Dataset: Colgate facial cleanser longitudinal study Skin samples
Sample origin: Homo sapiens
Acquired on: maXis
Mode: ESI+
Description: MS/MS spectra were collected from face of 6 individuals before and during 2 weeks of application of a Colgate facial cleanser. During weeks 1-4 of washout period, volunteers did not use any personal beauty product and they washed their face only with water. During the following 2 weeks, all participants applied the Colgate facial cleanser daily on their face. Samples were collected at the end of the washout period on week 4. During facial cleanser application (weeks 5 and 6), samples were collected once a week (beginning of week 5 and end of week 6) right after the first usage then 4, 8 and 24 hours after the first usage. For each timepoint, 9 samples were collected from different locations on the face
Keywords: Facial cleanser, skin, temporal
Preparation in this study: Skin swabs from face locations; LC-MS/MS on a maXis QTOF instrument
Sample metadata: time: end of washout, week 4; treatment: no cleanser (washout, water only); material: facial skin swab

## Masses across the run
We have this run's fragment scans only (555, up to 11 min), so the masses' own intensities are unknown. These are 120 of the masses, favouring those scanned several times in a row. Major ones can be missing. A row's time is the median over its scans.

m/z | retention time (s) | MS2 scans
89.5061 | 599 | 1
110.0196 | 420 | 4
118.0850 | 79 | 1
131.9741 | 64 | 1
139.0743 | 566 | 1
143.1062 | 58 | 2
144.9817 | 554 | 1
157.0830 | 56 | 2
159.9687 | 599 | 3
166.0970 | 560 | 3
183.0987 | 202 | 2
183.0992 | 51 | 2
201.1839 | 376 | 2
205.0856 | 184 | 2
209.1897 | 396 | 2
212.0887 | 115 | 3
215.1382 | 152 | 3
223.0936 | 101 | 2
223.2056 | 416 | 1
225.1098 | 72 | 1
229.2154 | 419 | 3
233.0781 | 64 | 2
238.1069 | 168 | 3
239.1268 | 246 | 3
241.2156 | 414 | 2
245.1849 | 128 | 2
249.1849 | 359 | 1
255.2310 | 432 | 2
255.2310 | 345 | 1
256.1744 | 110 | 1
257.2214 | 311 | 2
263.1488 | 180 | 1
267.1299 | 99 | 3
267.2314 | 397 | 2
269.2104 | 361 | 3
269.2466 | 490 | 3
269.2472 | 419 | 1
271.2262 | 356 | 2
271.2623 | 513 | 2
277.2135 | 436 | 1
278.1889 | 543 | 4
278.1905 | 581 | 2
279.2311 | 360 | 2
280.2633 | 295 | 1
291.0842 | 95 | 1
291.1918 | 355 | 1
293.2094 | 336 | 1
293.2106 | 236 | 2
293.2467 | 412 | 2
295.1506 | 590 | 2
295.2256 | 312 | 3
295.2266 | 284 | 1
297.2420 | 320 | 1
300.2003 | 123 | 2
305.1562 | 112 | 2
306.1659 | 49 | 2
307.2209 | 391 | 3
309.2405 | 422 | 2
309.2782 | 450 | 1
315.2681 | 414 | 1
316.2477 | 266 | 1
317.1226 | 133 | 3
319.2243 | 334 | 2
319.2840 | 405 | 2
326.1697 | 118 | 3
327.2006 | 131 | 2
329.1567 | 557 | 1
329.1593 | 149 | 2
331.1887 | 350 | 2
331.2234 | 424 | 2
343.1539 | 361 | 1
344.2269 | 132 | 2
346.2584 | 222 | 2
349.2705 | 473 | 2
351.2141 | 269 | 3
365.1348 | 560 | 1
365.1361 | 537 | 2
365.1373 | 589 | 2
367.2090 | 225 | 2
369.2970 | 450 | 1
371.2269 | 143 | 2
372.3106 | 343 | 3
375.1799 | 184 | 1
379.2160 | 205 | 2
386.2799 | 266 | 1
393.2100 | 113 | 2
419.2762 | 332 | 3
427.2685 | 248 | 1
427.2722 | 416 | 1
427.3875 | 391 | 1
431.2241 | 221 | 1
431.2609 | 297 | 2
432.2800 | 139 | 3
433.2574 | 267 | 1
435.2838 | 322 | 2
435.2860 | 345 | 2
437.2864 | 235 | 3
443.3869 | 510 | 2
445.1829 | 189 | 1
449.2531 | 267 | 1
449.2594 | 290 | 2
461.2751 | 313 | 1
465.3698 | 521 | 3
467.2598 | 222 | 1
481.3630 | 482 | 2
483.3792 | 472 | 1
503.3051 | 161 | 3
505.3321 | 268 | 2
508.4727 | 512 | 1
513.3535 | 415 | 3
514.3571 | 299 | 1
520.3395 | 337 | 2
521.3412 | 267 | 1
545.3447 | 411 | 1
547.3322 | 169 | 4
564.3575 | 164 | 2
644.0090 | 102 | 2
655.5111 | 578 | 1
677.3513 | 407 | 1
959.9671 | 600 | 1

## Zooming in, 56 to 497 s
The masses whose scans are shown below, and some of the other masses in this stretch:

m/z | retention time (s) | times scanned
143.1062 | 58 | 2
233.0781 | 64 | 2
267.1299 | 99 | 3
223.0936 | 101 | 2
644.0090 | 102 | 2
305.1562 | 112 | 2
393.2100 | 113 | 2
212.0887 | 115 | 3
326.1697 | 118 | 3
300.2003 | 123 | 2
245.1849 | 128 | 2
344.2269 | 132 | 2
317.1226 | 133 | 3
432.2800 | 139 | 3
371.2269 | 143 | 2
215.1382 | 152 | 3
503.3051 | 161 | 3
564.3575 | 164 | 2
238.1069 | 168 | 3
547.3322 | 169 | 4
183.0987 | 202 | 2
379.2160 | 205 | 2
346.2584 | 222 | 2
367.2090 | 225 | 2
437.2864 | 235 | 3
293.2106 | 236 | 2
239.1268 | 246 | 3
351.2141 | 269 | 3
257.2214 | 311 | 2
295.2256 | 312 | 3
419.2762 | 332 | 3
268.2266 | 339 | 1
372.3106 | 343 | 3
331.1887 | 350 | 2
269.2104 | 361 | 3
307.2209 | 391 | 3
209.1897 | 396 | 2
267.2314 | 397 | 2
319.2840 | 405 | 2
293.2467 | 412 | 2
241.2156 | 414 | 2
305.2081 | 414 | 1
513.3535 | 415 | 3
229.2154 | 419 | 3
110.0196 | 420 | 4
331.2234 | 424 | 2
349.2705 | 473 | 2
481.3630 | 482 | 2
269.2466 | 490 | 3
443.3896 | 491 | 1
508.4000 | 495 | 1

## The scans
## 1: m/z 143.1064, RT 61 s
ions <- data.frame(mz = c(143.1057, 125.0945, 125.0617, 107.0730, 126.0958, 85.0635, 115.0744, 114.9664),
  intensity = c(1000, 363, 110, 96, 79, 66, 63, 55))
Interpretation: Composition C8H15O2+; not identified further. A better scan would help confirm this.

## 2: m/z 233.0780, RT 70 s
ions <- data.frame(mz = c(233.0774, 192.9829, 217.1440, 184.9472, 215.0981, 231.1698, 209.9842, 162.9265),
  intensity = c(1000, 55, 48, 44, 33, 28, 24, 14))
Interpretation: Best ion formula, uncertain: C11H14NaO4+. A better scan would help confirm this.

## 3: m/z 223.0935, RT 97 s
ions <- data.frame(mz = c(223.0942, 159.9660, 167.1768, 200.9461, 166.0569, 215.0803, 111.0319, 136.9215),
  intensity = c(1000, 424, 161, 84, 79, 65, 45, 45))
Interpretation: Best ion formula, uncertain: C10H16NaO4+. A better scan would help confirm this.

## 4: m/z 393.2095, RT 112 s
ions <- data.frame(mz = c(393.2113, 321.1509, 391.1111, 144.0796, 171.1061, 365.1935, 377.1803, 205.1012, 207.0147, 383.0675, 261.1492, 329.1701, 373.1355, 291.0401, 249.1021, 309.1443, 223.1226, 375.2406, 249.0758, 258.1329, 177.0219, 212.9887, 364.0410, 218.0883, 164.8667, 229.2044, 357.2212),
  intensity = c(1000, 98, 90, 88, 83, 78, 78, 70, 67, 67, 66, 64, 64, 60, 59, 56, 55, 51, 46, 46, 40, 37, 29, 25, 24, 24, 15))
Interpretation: Composition C16H34NaO9+; not identified further. This ion alone may not settle the call.

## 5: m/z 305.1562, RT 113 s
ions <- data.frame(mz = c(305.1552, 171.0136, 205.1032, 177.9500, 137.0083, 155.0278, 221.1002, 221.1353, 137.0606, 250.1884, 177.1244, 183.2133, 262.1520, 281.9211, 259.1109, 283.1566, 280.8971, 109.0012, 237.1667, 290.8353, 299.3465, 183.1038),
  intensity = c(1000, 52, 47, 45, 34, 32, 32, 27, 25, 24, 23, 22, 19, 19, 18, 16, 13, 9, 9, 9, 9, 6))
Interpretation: Best ion formula, uncertain: C12H26NaO7+. This ion alone may not settle the call.

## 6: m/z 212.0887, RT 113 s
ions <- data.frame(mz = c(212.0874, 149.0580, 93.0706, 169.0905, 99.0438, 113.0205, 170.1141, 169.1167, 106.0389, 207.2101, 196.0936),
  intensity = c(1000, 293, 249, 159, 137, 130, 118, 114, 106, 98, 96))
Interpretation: Best ion formula, uncertain: C8H15NNaO4+. A better scan would help confirm this.
Fragment ions: 212.0874 precursor | 149.0580 C7H10NaO2+ (loss of CH5NO2) | 113.0205 C3H6NaO3+ (loss of C5H9NO) | 99.0438 C5H7O2+ | 93.0706 C7H9+

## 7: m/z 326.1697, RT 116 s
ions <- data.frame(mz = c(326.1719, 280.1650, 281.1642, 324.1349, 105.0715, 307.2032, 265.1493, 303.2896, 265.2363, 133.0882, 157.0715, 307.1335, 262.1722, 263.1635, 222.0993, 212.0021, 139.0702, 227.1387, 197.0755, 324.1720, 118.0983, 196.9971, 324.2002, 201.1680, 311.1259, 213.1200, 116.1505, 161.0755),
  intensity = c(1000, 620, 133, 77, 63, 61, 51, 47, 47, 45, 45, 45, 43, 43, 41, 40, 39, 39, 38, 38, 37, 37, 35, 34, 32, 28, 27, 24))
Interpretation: Ion C15H24N3O5+, likely [M+H]+ of C15H23N3O5; structure open. Class: Carboxylic acids and derivatives. A better scan would help confirm this.
Possible structures for C15H23N3O5 [M+H]+ (probability): O=C(O)CCCCCCCC(=O)NC(Cc1cnc[nH]1)C(=O)O (in silico), p=0.14 | none of these, p=0.86
Fragment ions: 326.1719 precursor | 280.1650 C14H22N3O3+ (loss of CH2O2) | 227.1387 C11H19N2O3+ (loss of C4H5NO2) | 139.0702 C3H11N2O4+

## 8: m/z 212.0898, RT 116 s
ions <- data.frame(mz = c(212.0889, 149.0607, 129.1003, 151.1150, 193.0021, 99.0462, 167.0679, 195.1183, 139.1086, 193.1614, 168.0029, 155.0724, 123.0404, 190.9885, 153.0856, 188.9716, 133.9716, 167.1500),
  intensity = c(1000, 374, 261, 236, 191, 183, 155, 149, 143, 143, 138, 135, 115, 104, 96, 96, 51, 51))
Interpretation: Best ion formula, uncertain: C8H15NNaO4+. A better scan would help confirm this. Much of the strong signal is not assigned to this ion.

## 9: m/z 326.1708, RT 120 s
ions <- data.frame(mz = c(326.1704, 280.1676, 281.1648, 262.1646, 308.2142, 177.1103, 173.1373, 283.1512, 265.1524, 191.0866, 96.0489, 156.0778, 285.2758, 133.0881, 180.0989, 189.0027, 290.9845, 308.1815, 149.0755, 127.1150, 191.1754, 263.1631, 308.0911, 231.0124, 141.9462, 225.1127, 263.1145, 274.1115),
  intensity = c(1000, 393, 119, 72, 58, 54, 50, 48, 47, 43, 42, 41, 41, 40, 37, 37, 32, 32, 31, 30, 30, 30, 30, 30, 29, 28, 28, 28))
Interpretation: Best ion formula, uncertain: C15H24N3O5+. A better scan would help confirm this.

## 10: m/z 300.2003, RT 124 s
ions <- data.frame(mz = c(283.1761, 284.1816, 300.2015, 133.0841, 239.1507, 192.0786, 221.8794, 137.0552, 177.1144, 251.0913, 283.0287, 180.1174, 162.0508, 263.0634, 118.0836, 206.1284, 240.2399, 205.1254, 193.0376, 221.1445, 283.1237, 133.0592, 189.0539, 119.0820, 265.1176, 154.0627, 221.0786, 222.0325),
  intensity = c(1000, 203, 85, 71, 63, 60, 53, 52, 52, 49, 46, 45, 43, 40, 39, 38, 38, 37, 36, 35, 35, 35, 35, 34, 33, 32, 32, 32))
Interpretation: Best ion formula, uncertain: C12H30NO7+. This ion alone may not settle the call.
Fragment ions: 300.2015 precursor | 283.1761 C12H27O7+ (loss of NH3)

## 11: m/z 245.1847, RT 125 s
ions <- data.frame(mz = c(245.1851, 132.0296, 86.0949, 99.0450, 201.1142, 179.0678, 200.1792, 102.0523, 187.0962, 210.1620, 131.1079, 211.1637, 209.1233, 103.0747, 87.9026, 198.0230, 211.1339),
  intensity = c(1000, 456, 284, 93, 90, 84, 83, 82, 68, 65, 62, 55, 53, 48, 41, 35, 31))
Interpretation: Composition C12H25N2O3+; not identified further. A better scan would help confirm this.

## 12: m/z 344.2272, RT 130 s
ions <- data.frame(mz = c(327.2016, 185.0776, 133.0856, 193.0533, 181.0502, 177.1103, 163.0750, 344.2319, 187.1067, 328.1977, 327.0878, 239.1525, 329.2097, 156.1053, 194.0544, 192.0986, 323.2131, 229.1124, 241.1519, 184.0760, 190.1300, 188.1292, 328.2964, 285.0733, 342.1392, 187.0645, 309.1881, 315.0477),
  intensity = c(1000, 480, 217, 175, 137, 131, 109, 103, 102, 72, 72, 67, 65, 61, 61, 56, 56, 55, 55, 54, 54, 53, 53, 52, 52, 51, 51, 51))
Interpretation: [M+NH4]+ of C14H30O8; best candidate, uncertain: heptaethylene glycol, OCCOCCOCCOCCOCCOCCOCCO. A better scan would help confirm this.
Possible structures for C14H30O8 [M+NH4]+ (probability): heptaethylene glycol, OCCOCCOCCOCCOCCOCCOCCO, p=0.57 | none of these, p=0.43
Fragment ions: 328.1977 C13H30NO8+ (loss of CH4) | 327.2016 C14H31O8+ (loss of NH3) | 309.1881 C14H29O7+ (loss of H2O + NH3) | 188.1292 C9H18NO3+ | 163.0750 C10H11O2+ | 133.0856 C6H13O3+

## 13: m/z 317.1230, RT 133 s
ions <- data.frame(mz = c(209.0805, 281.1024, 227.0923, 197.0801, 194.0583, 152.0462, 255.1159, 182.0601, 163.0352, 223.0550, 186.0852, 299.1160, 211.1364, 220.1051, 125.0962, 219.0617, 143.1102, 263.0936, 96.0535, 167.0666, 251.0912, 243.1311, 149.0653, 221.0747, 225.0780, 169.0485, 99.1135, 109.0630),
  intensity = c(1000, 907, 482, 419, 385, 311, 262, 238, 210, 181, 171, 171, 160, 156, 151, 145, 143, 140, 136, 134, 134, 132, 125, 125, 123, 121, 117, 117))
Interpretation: Ion C14H21O8+, likely [M+H]+ of C14H20O8; structure open.
Fragment ions: 281.1024 C14H17O6+ (loss of 2 H2O) | 251.0912 C13H15O5+ | 227.0923 C11H15O5+ (loss of C3H6O3) | 209.0805 C11H13O4+ | 197.0801 C10H13O4+ | 169.0485 C8H9O4+ | 125.0962 C8H13O+

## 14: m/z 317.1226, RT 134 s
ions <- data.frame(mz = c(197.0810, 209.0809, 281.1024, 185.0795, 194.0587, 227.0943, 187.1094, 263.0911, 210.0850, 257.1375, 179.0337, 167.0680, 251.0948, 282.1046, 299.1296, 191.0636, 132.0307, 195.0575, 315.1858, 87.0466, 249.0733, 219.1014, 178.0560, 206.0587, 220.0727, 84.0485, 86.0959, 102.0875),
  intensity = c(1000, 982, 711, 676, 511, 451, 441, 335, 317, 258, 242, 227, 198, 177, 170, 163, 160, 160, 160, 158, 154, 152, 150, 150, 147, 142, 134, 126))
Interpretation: Neutral losses: 2 H2O to 281.1024, 3 H2O to 263.0911, C5H8O4 to 185.0795. Small ions: 86.0959 C5H12N+. No formula scored well. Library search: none.

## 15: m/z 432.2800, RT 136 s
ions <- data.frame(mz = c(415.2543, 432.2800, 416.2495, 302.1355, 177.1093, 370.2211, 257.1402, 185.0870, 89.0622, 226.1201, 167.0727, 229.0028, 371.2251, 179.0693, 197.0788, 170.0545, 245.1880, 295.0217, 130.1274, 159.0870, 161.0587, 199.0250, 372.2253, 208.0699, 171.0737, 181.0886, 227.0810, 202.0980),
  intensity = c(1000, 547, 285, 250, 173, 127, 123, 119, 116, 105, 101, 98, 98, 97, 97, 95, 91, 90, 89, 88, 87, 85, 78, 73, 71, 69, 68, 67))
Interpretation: Best ion formula, uncertain: C18H42NO10+. This ion alone may not settle the call.
Fragment ions: 432.2800 precursor | 416.2495 C17H38NO10+ (loss of CH4) | 415.2543 C18H39O10+ (loss of NH3) | 372.2253 C15H34NO9+ (loss of C3H8O) | 371.2251 C16H35O9+ (loss of C2H7NO) | 179.0693 C10H11O3+ | 161.0587 C10H9O2+

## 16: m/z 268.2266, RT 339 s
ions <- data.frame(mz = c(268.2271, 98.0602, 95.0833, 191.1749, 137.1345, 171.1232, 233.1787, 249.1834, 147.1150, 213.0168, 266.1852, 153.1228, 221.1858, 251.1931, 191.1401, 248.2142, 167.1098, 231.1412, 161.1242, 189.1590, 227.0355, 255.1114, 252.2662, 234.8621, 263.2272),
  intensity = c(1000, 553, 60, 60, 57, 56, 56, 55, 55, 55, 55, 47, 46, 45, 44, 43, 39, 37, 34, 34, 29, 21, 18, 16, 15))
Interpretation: Best ion formula, uncertain: C16H30NO2+.
Fragment ions: 268.2271 precursor | 98.0602 C5H8NO+

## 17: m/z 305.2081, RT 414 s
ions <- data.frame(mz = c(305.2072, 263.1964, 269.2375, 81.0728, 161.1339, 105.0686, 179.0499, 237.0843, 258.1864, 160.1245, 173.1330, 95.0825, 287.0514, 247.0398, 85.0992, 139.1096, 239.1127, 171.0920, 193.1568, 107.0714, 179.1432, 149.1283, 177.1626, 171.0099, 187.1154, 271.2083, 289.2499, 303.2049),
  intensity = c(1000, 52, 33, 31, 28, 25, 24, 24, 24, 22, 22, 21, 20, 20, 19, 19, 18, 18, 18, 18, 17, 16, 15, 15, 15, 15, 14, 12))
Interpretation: Neutral losses: C2H2O to 263.1964. No formula scored well. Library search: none.

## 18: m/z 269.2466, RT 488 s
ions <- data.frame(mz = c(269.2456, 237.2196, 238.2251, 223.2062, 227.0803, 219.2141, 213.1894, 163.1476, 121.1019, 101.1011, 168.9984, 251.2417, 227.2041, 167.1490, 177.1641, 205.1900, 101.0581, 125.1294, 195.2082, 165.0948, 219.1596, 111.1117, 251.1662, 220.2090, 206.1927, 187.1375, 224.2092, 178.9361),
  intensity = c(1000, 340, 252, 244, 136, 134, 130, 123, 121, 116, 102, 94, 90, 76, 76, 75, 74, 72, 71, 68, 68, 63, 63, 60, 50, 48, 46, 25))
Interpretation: Ion C17H33O2+, likely [M+H]+ of C17H32O2; structure open.

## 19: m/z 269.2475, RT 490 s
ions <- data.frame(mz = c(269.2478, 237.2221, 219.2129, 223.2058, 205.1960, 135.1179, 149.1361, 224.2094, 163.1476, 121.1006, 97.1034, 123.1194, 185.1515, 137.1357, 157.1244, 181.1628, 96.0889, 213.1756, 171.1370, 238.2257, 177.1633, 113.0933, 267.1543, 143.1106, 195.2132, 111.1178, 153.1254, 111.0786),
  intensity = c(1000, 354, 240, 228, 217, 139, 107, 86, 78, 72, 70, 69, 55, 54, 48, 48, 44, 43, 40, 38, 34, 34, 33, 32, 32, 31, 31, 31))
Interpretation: Composition C17H33O2+; not identified further. A better scan would help confirm this.
Fragment ions: 269.2478 precursor | 237.2221 C16H29O+ (loss of CH4O) | 223.2058 C15H27O+ (loss of C2H6O) | 205.1960 C15H25+ | 171.1370 C10H19O2+ (loss of C7H14) | 135.1179 C10H15+ | 121.1006 C9H13+ | 111.1178 C8H15+

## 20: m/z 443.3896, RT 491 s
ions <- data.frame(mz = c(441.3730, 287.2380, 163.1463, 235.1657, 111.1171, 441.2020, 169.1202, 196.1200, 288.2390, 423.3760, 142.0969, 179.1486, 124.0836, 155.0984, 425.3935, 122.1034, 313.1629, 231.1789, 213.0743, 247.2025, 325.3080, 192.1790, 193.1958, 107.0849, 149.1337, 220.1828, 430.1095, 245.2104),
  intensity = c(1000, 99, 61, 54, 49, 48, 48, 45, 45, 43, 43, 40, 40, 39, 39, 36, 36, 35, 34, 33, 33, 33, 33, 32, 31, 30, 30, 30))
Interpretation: Composition C30H51O2+; not identified further. A better scan would help confirm this.

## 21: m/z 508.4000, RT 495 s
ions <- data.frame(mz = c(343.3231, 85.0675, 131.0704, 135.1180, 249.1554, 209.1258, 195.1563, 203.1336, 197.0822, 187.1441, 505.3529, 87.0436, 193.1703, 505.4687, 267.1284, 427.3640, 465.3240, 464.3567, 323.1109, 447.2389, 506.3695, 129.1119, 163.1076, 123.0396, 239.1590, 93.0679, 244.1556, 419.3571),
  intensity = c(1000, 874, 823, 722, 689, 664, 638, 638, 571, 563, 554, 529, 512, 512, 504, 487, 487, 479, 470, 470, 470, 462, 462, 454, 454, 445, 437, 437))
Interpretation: Best ion formula, uncertain: C30H54NO5+.

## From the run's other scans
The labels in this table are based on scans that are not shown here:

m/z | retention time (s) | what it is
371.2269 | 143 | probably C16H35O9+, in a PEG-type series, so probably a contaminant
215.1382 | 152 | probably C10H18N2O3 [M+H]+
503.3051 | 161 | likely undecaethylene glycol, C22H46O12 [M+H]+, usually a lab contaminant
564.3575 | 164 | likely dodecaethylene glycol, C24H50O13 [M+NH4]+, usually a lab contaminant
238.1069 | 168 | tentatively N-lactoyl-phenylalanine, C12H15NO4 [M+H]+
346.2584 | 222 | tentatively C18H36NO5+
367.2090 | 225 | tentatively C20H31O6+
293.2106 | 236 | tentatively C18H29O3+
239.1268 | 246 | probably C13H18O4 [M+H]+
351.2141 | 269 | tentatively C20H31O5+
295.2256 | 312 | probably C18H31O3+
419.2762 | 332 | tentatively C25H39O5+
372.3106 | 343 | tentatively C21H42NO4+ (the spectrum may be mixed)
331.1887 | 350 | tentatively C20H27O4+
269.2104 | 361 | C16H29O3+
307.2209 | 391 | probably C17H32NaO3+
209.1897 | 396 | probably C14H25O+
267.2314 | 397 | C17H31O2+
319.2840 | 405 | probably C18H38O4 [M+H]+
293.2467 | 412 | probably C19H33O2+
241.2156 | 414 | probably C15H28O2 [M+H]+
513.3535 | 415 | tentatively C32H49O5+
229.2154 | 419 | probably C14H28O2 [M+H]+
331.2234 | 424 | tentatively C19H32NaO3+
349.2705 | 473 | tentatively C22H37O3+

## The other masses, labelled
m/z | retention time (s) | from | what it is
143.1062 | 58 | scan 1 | probably C8H15O2+
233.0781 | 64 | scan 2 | tentatively C11H14NaO4+
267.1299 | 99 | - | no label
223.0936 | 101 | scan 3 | tentatively C10H16NaO4+
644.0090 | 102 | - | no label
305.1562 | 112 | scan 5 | tentatively C12H26NaO7+
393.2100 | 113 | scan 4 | probably C16H34NaO9+
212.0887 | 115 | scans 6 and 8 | tentatively C8H15NNaO4+
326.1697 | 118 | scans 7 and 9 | probably C15H23N3O5 [M+H]+
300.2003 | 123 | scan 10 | tentatively C12H30NO7+, in a PEG-type series, so probably a contaminant
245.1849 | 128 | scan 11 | probably C12H25N2O3+
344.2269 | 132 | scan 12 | tentatively heptaethylene glycol, C14H30O8 [M+NH4]+, usually a lab contaminant
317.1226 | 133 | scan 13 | probably C14H20O8 [M+H]+
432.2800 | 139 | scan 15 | tentatively C18H42NO10+, in a PEG-type series, so probably a contaminant
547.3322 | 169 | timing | probably [M+H]+ of the molecule that gives 564.3575 (likely dodecaethylene glycol), usually a lab contaminant
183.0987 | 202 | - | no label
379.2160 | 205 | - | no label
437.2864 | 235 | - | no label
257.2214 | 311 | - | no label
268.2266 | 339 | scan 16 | tentatively C16H30NO2+
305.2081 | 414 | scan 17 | no label
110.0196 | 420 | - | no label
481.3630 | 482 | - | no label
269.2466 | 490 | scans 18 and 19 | probably C17H32O2 [M+H]+
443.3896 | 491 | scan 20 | probably C30H51O2+
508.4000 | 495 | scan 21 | tentatively C30H54NO5+

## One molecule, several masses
- At 164 s, 2 masses probably come from one molecule, likely dodecaethylene glycol (C24H50O13), usually a lab contaminant: 564.3575 [M+NH4]+ and 547.3322 [M+H]+.